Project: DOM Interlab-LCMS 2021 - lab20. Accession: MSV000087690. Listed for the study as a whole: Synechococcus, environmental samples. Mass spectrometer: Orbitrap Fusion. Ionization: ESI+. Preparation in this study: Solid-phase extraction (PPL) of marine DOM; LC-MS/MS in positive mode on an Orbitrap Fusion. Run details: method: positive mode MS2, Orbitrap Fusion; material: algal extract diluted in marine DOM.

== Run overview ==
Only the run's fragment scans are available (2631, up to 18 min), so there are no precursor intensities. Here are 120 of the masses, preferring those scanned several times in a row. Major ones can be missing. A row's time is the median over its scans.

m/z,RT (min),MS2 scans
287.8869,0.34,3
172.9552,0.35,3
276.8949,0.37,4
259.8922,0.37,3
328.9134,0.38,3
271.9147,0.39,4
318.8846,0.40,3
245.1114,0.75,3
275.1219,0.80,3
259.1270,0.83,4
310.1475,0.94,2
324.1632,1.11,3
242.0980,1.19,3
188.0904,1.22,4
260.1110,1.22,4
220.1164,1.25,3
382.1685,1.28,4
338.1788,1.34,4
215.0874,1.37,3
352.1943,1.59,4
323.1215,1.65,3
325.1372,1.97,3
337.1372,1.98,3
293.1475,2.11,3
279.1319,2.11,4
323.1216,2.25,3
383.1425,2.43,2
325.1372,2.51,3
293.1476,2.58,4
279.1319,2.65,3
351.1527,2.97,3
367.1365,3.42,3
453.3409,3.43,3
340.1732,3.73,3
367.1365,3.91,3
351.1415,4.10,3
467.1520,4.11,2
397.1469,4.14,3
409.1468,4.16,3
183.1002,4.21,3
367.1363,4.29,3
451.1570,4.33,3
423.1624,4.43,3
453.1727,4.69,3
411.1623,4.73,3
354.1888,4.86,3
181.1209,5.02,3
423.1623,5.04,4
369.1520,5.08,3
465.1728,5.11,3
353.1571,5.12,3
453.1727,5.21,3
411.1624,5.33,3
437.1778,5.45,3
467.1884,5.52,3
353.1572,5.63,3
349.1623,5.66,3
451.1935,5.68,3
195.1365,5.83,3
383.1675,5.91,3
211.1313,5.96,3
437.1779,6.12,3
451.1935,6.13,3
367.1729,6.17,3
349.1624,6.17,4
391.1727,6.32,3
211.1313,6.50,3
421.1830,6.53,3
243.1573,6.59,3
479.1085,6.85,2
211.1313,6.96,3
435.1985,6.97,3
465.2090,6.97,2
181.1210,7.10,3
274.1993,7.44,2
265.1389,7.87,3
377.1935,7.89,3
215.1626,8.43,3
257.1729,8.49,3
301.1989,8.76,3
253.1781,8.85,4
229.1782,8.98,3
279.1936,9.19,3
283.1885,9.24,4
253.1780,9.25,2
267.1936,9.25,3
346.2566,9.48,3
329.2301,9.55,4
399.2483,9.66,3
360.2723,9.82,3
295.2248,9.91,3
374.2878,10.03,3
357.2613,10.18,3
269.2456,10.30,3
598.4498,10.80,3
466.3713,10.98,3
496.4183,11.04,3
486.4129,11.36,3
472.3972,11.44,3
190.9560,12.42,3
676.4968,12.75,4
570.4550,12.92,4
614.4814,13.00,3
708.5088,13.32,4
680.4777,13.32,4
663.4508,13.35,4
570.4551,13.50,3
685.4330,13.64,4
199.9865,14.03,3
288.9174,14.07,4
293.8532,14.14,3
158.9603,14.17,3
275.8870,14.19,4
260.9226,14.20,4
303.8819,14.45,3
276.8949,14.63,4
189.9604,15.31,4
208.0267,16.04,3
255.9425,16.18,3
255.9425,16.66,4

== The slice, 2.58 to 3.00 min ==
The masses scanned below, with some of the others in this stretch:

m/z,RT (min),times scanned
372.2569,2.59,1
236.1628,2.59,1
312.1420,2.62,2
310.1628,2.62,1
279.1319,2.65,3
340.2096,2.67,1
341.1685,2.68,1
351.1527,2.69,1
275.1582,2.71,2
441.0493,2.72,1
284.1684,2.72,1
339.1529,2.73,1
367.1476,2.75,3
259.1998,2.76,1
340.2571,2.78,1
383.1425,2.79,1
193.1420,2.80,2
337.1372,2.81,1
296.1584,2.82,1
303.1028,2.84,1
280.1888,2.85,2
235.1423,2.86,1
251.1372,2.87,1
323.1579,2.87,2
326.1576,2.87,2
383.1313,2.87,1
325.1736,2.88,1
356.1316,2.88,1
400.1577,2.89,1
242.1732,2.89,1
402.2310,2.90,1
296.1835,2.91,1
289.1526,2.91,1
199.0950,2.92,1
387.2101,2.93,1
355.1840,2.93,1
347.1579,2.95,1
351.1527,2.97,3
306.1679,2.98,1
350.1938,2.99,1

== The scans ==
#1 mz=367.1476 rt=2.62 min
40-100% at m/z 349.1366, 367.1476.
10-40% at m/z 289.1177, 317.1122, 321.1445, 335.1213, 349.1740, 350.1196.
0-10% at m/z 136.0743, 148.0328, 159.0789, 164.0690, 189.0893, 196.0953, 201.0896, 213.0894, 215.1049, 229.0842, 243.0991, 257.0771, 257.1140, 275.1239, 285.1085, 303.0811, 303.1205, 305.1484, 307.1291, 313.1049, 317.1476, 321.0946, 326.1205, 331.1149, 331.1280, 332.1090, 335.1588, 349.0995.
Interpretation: C17H23N2O7+; most likely C17H22N2O7 as [M+H]+. No structure assigned.
Assigned peaks: 367.1476 precursor; 350.1196 C17H20NO7+ (loss of NH3); 349.1366 C17H21N2O6+ (loss of H2O); 335.1213 C16H19N2O6+ (loss of CH4O); 332.1090 C17H18NO6+ (loss of H2O + NH3); 326.1205 C15H20NO7+ (loss of C2H3N); 321.0946 C16H17O7+ (loss of CH6N2); 243.0991 C15H15O3+; 229.0842 C14H13O3+; 215.1049 C14H15O2+; 213.0894 C14H13O2+; 201.0896 C13H13O2+; 196.0953 C10H14NO3+; 189.0893 C12H13O2+; 164.0690 C9H10NO2+; 159.0789 C11H11O+; 136.0743 C8H10NO+

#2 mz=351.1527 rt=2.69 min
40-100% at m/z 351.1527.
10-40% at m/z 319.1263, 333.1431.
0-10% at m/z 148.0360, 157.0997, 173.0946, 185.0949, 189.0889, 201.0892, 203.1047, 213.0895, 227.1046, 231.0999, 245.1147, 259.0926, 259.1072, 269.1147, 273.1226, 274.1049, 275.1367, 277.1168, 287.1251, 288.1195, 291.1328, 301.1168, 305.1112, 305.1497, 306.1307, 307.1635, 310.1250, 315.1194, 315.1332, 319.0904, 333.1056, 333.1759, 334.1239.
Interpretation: Ion formula C17H23N2O6+; adduct and structure open. A better scan would help confirm this.
Assigned peaks: 351.1527 precursor; 319.1263 C16H19N2O5+ (loss of CH4O); 310.1250 C15H20NO6+ (loss of C2H3N); 307.1635 C16H23N2O4+ (loss of CO2); 306.1307 C16H20NO5+ (loss of CH3NO); 305.1112 C15H17N2O5+ (loss of C2H6O); 301.1168 C16H17N2O4+; 288.1195 C16H18NO4+ (loss of CH5NO2); 277.1168 C14H17N2O4+ (loss of C3H6O2); 275.1367 C15H19N2O3+ (loss of C2H4O3); 274.1049 C15H16NO4+ (loss of C2H7NO2); 245.1147 C15H17O3+; 231.0999 C14H15O3+; 227.1046 C15H15O2+; 213.0895 C14H13O2+; 203.1047 C13H15O2+; 201.0892 C13H13O2+; 189.0889 C12H13O2+; 185.0949 C13H13O+; 173.0946 C12H13O+; 157.0997 C12H13+

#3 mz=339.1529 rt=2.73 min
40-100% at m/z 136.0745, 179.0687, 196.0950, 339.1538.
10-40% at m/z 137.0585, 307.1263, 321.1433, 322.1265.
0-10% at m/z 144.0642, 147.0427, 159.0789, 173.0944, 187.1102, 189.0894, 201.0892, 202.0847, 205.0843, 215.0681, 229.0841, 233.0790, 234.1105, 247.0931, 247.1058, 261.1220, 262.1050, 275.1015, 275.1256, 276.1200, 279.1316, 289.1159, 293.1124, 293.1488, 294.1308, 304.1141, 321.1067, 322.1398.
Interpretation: Tentatively COC(=O)C(N)CCC(=O)NC(Cc1ccc(O)cc1)C(=O)OC or a related isomer (C16H22N2O6, [M+H]+). Likely class: Carboxylic acids and derivatives.
Structure candidates for C16H22N2O6 [M+H]+, most likely first: COC(=O)C(N)CCC(=O)NC(Cc1ccc(O)cc1)C(=O)OC 27%; not listed 73%
Assigned peaks: 339.1538 precursor; 322.1265 C16H20NO6+ (loss of NH3); 307.1263 C15H19N2O5+ (loss of CH4O); 294.1308 C15H20NO5+ (loss of CH3NO); 289.1159 C15H17N2O4+; 279.1316 C14H19N2O4+ (loss of C2H4O2); 276.1200 C15H18NO4+ (loss of CH5NO2); 262.1050 C14H16NO4+ (loss of C2H7NO2); 261.1220 C14H17N2O3+ (loss of C2H6O3); 247.1058 C13H15N2O3+ (loss of C3H8O3); 234.1105 C13H16NO3+; 233.0790 C13H13O4+; 229.0841 C14H13O3+; 215.0681 C13H11O3+; 205.0843 C12H13O3+; 202.0847 C12H12NO2+; 201.0892 C13H13O2+; 196.0950 C10H14NO3+; 189.0894 C12H13O2+; 187.1102 C13H15O+; 179.0687 C10H11O3+; 173.0944 C12H13O+; 159.0789 C11H11O+; 147.0427 C9H7O2+; 144.0642 C6H10NO3+; 137.0585 C8H9O2+; 136.0745 C8H10NO+

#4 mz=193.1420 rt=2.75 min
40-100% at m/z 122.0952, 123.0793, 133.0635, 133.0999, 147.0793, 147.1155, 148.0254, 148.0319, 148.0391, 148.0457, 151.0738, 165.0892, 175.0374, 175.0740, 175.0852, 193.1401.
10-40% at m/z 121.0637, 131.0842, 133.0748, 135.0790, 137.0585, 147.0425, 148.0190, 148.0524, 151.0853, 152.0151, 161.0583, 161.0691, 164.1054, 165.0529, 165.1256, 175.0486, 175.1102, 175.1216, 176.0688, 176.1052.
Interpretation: Low-mass fragments fit 133.0748 C8H9N2+, 122.0952 C8H12N+. Formula: undetermined. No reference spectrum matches.

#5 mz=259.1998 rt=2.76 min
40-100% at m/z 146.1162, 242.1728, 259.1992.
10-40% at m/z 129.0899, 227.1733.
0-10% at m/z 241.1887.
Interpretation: C13H27N2O3+; most likely C13H26N2O3 as [M+H]+. No structure assigned. Likely class: Fatty Acyls.
Structure candidates for C13H26N2O3 [M+H]+, most likely first: methyl 6-(6-aminohexanoylamino)hexanoate, COC(=O)CCCCCNC(=O)CCCCCN (in silico) 21%; not listed 79%
Assigned peaks: 259.1992 precursor; 242.1728 C13H24NO3+ (loss of NH3); 241.1887 C13H25N2O2+ (loss of H2O); 227.1733 C12H23N2O2+ (loss of CH4O); 146.1162 C7H16NO2+; 129.0899 C7H13O2+

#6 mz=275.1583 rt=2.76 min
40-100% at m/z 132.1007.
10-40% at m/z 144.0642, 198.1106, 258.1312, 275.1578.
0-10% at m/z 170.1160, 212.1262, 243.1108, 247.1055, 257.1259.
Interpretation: C12H23N2O5+; most likely C12H22N2O5 as [M+H]+. No structure assigned. Likely class: Carboxylic acids and derivatives.
Assigned peaks: 275.1578 precursor; 258.1312 C12H20NO5+ (loss of NH3); 212.1262 C11H18NO3+ (loss of CH5NO2); 198.1106 C10H16NO3+ (loss of C2H7NO2); 170.1160 C9H16NO2+; 144.0642 C6H10NO3+; 132.1007 C6H14NO2+

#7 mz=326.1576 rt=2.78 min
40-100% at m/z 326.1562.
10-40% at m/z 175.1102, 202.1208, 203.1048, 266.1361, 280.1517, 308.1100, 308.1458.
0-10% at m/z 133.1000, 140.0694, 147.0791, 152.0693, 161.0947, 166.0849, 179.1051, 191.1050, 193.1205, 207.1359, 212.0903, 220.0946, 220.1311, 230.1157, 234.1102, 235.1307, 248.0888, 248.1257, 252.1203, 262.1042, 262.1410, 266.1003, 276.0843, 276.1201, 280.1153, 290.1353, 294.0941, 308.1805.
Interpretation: C16H24NO6+; most likely C16H23NO6 as [M+H]+. No structure assigned. Likely class: Carboxylic acids and derivatives.
Structure candidates for C16H23NO6 [M+H]+, most likely first: COC(=O)CC1C(C(C)=CC=CC(C)C(=O)O)CNC1C(=O)O (in silico) 9%; CC(=CC=CC(C)(C)C(=O)O)C1CNC(C(=O)O)C1CC(=O)O 6%; COC(=O)C(C)C=CC=C(C)C1CNC(C(=O)O)C1CC(=O)O (in silico) 3%; not listed 82%
Assigned peaks: 326.1562 precursor; 308.1458 C16H22NO5+ (loss of H2O); 290.1353 C16H20NO4+ (loss of 2 H2O); 280.1517 C15H22NO4+ (loss of CH2O2); 280.1153 C14H18NO5+ (loss of C2H6O); 276.1201 C15H18NO4+; 266.1361 C14H20NO4+ (loss of C2H4O2); 266.1003 C13H16NO5+ (loss of C3H8O); 262.1410 C15H20NO3+ (loss of CH2O2 + H2O); 262.1042 C14H16NO4+; 252.1203 C13H18NO4+ (loss of C3H6O2); 248.1257 C14H18NO3+ (loss of C2H6O3); 248.0888 C13H14NO4+; 235.1307 C14H19O3+ (loss of C2H5NO3); 234.1102 C13H16NO3+ (loss of C3H8O3); 230.1157 C14H16NO2+; 220.1311 C13H18NO2+; 220.0946 C12H14NO3+; 212.0903 C10H14NO4+; 207.1359 C13H19O2+; 203.1048 C13H15O2+; 202.1208 C13H16NO+; 193.1205 C12H17O2+; 191.1050 C12H15O2+; 179.1051 C11H15O2+; 175.1102 C12H15O+; 166.0849 C9H12NO2+; 161.0947 C11H13O+; 152.0693 C8H10NO2+; 147.0791 C10H11O+; 140.0694 C7H10NO2+; 133.1000 C10H13+

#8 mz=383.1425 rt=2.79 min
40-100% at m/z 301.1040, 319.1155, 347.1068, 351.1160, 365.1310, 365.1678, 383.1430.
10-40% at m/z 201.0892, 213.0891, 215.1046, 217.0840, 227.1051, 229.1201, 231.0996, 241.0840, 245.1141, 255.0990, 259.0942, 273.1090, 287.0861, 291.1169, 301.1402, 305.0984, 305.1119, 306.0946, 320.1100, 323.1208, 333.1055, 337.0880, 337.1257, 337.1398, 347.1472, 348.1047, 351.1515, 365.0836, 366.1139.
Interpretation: Ion C17H23N2O8+; neutral C17H22N2O8, RDBE 8; structure open.
Assigned peaks: 383.1430 precursor; 366.1139 C17H20NO8+ (loss of NH3); 365.1310 C17H21N2O7+ (loss of H2O); 351.1160 C16H19N2O7+ (loss of CH4O); 348.1047 C17H18NO7+ (loss of H2O + NH3); 337.0880 C16H17O8+ (loss of CH6N2); 333.1055 C16H17N2O6+; 323.1208 C15H19N2O6+ (loss of C2H4O2); 320.1100 C16H18NO6+ (loss of CH5NO2); 306.0946 C15H16NO6+ (loss of C2H7NO2); 305.0984 C16H17O6+ (loss of CH6N2O2); 291.1169 C11H19N2O7+ (loss of C6H4O); 273.1090 C16H17O4+; 259.0942 C15H15O4+; 255.0990 C16H15O3+; 241.0840 C15H13O3+; 231.0996 C14H15O3+; 229.1201 C15H17O2+; 227.1051 C15H15O2+; 217.0840 C13H13O3+; 215.1046 C14H15O2+; 213.0891 C14H13O2+; 201.0892 C13H13O2+

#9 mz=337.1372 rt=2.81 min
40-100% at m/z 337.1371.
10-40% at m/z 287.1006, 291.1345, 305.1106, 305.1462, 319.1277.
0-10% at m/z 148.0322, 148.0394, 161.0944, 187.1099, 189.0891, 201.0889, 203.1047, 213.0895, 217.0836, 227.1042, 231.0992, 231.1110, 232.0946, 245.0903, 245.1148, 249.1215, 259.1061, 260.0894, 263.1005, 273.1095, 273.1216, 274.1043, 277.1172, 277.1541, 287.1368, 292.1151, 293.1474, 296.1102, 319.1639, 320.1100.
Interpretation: Ion formula C16H21N2O6+; adduct and structure open.
Assigned peaks: 337.1371 precursor; 320.1100 C16H18NO6+ (loss of NH3); 305.1106 C15H17N2O5+ (loss of CH4O); 296.1102 C14H18NO6+ (loss of C2H3N); 293.1474 C15H21N2O4+ (loss of CO2); 292.1151 C15H18NO5+ (loss of CH3NO); 287.1006 C15H15N2O4+; 274.1043 C15H16NO4+ (loss of CH5NO2); 273.1216 C15H17N2O3+ (loss of CH2O2 + H2O); 263.1005 C13H15N2O4+ (loss of C3H6O2); 260.0894 C14H14NO4+ (loss of C2H7NO2); 259.1061 C14H15N2O3+ (loss of C2H6O3); 249.1215 C13H17N2O3+ (loss of C3H4O3); 245.1148 C15H17O3+ (loss of CH4N2O3); 245.0903 C13H13N2O3+ (loss of C3H8O3); 232.0946 C13H14NO3+; 231.1110 C13H15N2O2+; 231.0992 C14H15O3+; 227.1042 C15H15O2+; 217.0836 C13H13O3+; 213.0895 C14H13O2+; 203.1047 C13H15O2+; 201.0889 C13H13O2+; 189.0891 C12H13O2+; 187.1099 C13H15O+; 161.0944 C11H13O+

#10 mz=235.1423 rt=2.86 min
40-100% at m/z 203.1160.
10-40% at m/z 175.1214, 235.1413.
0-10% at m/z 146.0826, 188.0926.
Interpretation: C13H19N2O2+; most likely C13H18N2O2 as [M+H]+. No structure assigned.
Assigned peaks: 235.1413 precursor; 203.1160 C12H15N2O+ (loss of CH4O); 175.1214 C11H15N2+ (loss of C2H4O2)

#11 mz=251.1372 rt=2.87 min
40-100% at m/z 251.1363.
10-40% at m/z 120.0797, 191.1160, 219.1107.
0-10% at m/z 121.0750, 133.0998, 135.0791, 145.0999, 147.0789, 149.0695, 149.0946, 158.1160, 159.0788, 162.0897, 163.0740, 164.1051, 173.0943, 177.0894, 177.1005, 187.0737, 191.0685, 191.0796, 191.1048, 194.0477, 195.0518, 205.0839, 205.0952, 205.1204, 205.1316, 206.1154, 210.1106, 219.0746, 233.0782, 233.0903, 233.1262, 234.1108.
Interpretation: Precursor ion composition C13H19N2O3+; no structure assigned.
Assigned peaks: 251.1363 precursor; 234.1108 C13H16NO3+ (loss of NH3); 233.1262 C13H17N2O2+ (loss of H2O); 219.1107 C12H15N2O2+ (loss of CH4O); 210.1106 C11H16NO3+ (loss of C2H3N); 206.1154 C12H16NO2+ (loss of CH3NO); 205.1316 C12H17N2O+ (loss of CH2O2); 205.0952 C11H13N2O2+ (loss of C2H6O); 205.0839 C12H13O3+ (loss of CH6N2); 191.1160 C11H15N2O+ (loss of C2H4O2); 191.1048 C12H15O2+ (loss of CH4N2O); 191.0796 C10H11N2O2+ (loss of C3H8O); 191.0685 C11H11O3+ (loss of C2H8N2); 187.0737 C12H11O2+; 177.1005 C10H13N2O+ (loss of C3H6O2); 177.0894 C11H13O2+ (loss of C2H6N2O); 173.0943 C12H13O+ (loss of CH6N2O2); 164.1051 C10H14NO+ (loss of C3H5NO2); 163.0740 C10H11O2+ (loss of C3H8N2O); 162.0897 C10H12NO+ (loss of C3H7NO2); 159.0788 C11H11O+ (loss of C2H8N2O2); 158.1160 C8H16NO2+ (loss of C5H3NO); 149.0946 C10H13O+; 149.0695 C8H9N2O+; 147.0789 C10H11O+; 145.0999 C11H13+; 135.0791 C9H11O+; 133.0998 C10H13+; 121.0750 C7H9N2+; 120.0797 C8H10N+

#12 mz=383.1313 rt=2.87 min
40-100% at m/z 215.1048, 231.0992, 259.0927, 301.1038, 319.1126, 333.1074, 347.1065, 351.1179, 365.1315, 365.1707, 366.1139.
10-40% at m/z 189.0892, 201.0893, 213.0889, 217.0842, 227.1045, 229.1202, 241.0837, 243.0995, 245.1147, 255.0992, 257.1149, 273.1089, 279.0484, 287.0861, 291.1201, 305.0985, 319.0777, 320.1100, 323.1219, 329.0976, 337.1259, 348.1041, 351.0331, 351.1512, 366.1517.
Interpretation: Ion formula C18H23O9+; adduct and structure open. This ion alone may not settle the call.

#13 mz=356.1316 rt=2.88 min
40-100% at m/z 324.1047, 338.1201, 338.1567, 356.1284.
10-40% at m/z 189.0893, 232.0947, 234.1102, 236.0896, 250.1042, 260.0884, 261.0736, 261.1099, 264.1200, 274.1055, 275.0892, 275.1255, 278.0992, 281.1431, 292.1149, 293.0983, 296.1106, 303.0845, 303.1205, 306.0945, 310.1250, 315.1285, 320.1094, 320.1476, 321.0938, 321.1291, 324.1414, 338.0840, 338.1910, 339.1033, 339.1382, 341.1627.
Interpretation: Ion formula C16H22NO8+; adduct and structure open.
Assigned peaks: 356.1284 precursor; 339.1033 C16H19O8+ (loss of NH3); 338.1201 C16H20NO7+ (loss of H2O); 324.1047 C15H18NO7+ (loss of CH4O); 321.0938 C16H17O7+ (loss of H2O + NH3); 320.1094 C16H18NO6+ (loss of 2 H2O); 315.1285 C14H21NO7+•; 310.1250 C15H20NO6+ (loss of CH2O2); 306.0945 C15H16NO6+; 303.0845 C16H15O6+ (loss of 2 H2O + NH3); 296.1106 C14H18NO6+ (loss of C2H4O2); 292.1149 C15H18NO5+ (loss of CH2O2 + H2O); 278.0992 C14H16NO5+ (loss of C2H6O3); 275.0892 C15H15O5+; 274.1055 C15H16NO4+; 264.1200 C14H18NO4+ (loss of C2H4O4); 261.1099 C15H17O4+ (loss of CH5NO4); 261.0736 C14H13O5+; 250.1042 C13H16NO4+; 236.0896 C12H14NO4+; 234.1102 C13H16NO3+; 232.0947 C13H14NO3+; 189.0893 C12H13O2+

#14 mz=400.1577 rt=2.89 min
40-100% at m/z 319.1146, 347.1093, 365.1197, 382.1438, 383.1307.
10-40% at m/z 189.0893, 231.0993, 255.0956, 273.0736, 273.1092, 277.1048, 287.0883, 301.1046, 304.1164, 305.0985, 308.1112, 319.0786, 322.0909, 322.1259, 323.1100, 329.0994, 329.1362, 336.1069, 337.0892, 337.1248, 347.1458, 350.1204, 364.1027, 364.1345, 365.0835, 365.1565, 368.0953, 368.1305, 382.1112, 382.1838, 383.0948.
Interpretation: C18H26NO9+; most likely C18H22O9 as [M+NH4]+. No structure assigned.
Assigned peaks: 383.1307 C18H23O9+ (loss of NH3); 368.1305 C17H22NO8+ (loss of CH4O); 365.1197 C18H21O8+ (loss of H2O + NH3); 350.1204 C17H20NO7+; 347.1093 C18H19O7+ (loss of 2 H2O + NH3); 337.1248 C17H21O7+ (loss of CH5NO2); 337.0892 C16H17O8+; 329.0994 C18H17O6+; 323.1100 C16H19O7+ (loss of C2H7NO2); 322.1259 C16H20NO6+ (loss of C2H6O3); 319.1146 C17H19O6+; 319.0786 C16H15O7+; 308.1112 C15H18NO6+ (loss of C3H8O3); 305.0985 C16H17O6+; 304.1164 C16H18NO5+; 301.1046 C17H17O5+; 287.0883 C16H15O5+; 277.1048 C15H17O5+; 273.1092 C16H17O4+; 273.0736 C15H13O5+; 231.0993 C14H15O3+; 189.0893 C12H13O2+

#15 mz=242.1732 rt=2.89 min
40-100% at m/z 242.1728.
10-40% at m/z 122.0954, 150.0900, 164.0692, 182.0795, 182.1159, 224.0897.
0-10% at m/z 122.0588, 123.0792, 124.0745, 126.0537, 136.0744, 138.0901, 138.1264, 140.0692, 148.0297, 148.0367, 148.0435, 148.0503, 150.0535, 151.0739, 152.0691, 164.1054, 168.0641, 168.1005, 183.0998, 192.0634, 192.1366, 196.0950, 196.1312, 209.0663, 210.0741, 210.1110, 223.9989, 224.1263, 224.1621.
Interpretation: C13H24NO3+; most likely C13H23NO3 as [M+H]+. No structure assigned.

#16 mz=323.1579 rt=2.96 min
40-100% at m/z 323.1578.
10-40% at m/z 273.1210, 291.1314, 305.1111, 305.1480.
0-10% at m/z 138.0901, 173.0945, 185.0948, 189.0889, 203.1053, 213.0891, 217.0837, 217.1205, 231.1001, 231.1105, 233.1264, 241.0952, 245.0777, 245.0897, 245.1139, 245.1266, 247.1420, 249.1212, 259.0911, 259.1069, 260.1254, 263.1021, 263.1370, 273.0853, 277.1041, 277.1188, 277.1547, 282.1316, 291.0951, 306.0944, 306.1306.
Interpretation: Ion formula C16H23N2O5+; adduct and structure open.
Assigned peaks: 323.1578 precursor; 306.1306 C16H20NO5+ (loss of NH3); 305.1480 C16H21N2O4+ (loss of H2O); 291.1314 C15H19N2O4+ (loss of CH4O); 282.1316 C14H20NO5+ (loss of C2H3N); 277.1041 C15H17O5+ (loss of CH6N2); 273.1210 C15H17N2O3+; 263.1370 C14H19N2O3+ (loss of C2H4O2); 260.1254 C15H18NO3+ (loss of CH5NO2); 249.1212 C13H17N2O3+ (loss of C3H6O2); 247.1420 C14H19N2O2+ (loss of C2H4O3); 245.1266 C14H17N2O2+ (loss of C2H6O3); 245.0897 C13H13N2O3+; 245.0777 C14H13O4+; 241.0952 C14H13N2O2+; 233.1264 C13H17N2O2+ (loss of C3H6O3); 231.1105 C13H15N2O2+ (loss of C3H8O3); 231.1001 C14H15O3+ (loss of C2H8N2O2); 217.1205 C14H17O2+; 217.0837 C13H13O3+; 213.0891 C14H13O2+; 203.1053 C13H15O2+; 189.0889 C12H13O2+; 185.0948 C13H13O+; 173.0945 C12H13O+; 138.0901 C8H12NO+

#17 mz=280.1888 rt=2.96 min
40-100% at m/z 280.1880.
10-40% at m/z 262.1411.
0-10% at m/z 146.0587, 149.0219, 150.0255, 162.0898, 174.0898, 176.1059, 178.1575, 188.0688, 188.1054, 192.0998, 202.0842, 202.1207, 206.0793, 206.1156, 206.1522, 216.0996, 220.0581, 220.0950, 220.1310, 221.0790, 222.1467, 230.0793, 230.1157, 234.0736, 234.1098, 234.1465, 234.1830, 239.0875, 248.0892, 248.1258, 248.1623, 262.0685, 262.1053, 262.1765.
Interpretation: Best ion formula, uncertain: C16H26NO3+.

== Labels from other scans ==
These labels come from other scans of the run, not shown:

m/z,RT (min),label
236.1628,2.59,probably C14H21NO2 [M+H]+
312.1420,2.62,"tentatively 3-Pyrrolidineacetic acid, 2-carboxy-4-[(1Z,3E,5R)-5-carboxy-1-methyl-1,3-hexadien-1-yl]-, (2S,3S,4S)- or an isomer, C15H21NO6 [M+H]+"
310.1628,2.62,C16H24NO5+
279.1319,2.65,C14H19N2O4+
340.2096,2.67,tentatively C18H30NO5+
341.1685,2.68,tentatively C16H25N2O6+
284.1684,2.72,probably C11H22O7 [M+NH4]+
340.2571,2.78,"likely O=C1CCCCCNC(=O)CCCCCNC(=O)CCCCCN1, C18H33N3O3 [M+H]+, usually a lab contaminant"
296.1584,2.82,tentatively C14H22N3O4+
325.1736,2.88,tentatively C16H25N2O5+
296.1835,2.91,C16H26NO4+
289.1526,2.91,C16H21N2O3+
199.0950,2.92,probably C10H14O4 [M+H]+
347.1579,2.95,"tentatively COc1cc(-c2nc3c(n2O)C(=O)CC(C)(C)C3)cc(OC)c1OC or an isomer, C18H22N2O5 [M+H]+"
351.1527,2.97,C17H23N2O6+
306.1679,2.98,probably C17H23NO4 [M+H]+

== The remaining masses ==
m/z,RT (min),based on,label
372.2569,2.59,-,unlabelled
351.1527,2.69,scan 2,probably C17H23N2O6+
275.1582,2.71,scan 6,probably C12H22N2O5 [M+H]+
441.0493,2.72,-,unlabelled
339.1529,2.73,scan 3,"tentatively COC(=O)C(N)CCC(=O)NC(Cc1ccc(O)cc1)C(=O)OC or an isomer, C16H22N2O6 [M+H]+"
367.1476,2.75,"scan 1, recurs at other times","probably C17H22N2O7 [M+H]+ (perhaps background, or a peak's tail)"
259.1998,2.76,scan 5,probably C13H26N2O3 [M+H]+
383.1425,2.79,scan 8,C17H23N2O8+
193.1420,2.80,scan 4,unlabelled
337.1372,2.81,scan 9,C16H21N2O6+
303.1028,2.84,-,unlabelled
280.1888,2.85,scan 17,tentatively C16H26NO3+
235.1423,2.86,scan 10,probably C13H18N2O2 [M+H]+
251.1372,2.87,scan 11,C13H19N2O3+
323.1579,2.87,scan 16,C16H23N2O5+
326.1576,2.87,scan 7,probably C16H23NO6 [M+H]+
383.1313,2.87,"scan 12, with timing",probably [M+H]+ of the molecule that gives 400.1577 (C18H22O9)
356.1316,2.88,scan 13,C16H22NO8+
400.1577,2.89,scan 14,probably C18H22O9 [M+NH4]+
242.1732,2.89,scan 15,probably C13H23NO3 [M+H]+
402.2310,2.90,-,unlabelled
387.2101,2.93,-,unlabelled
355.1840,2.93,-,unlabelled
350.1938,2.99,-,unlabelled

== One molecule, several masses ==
- At 2.89 min, 2 masses probably come from one molecule, C18H22O9: 400.1577 [M+NH4]+ and 383.1313 [M+H]+.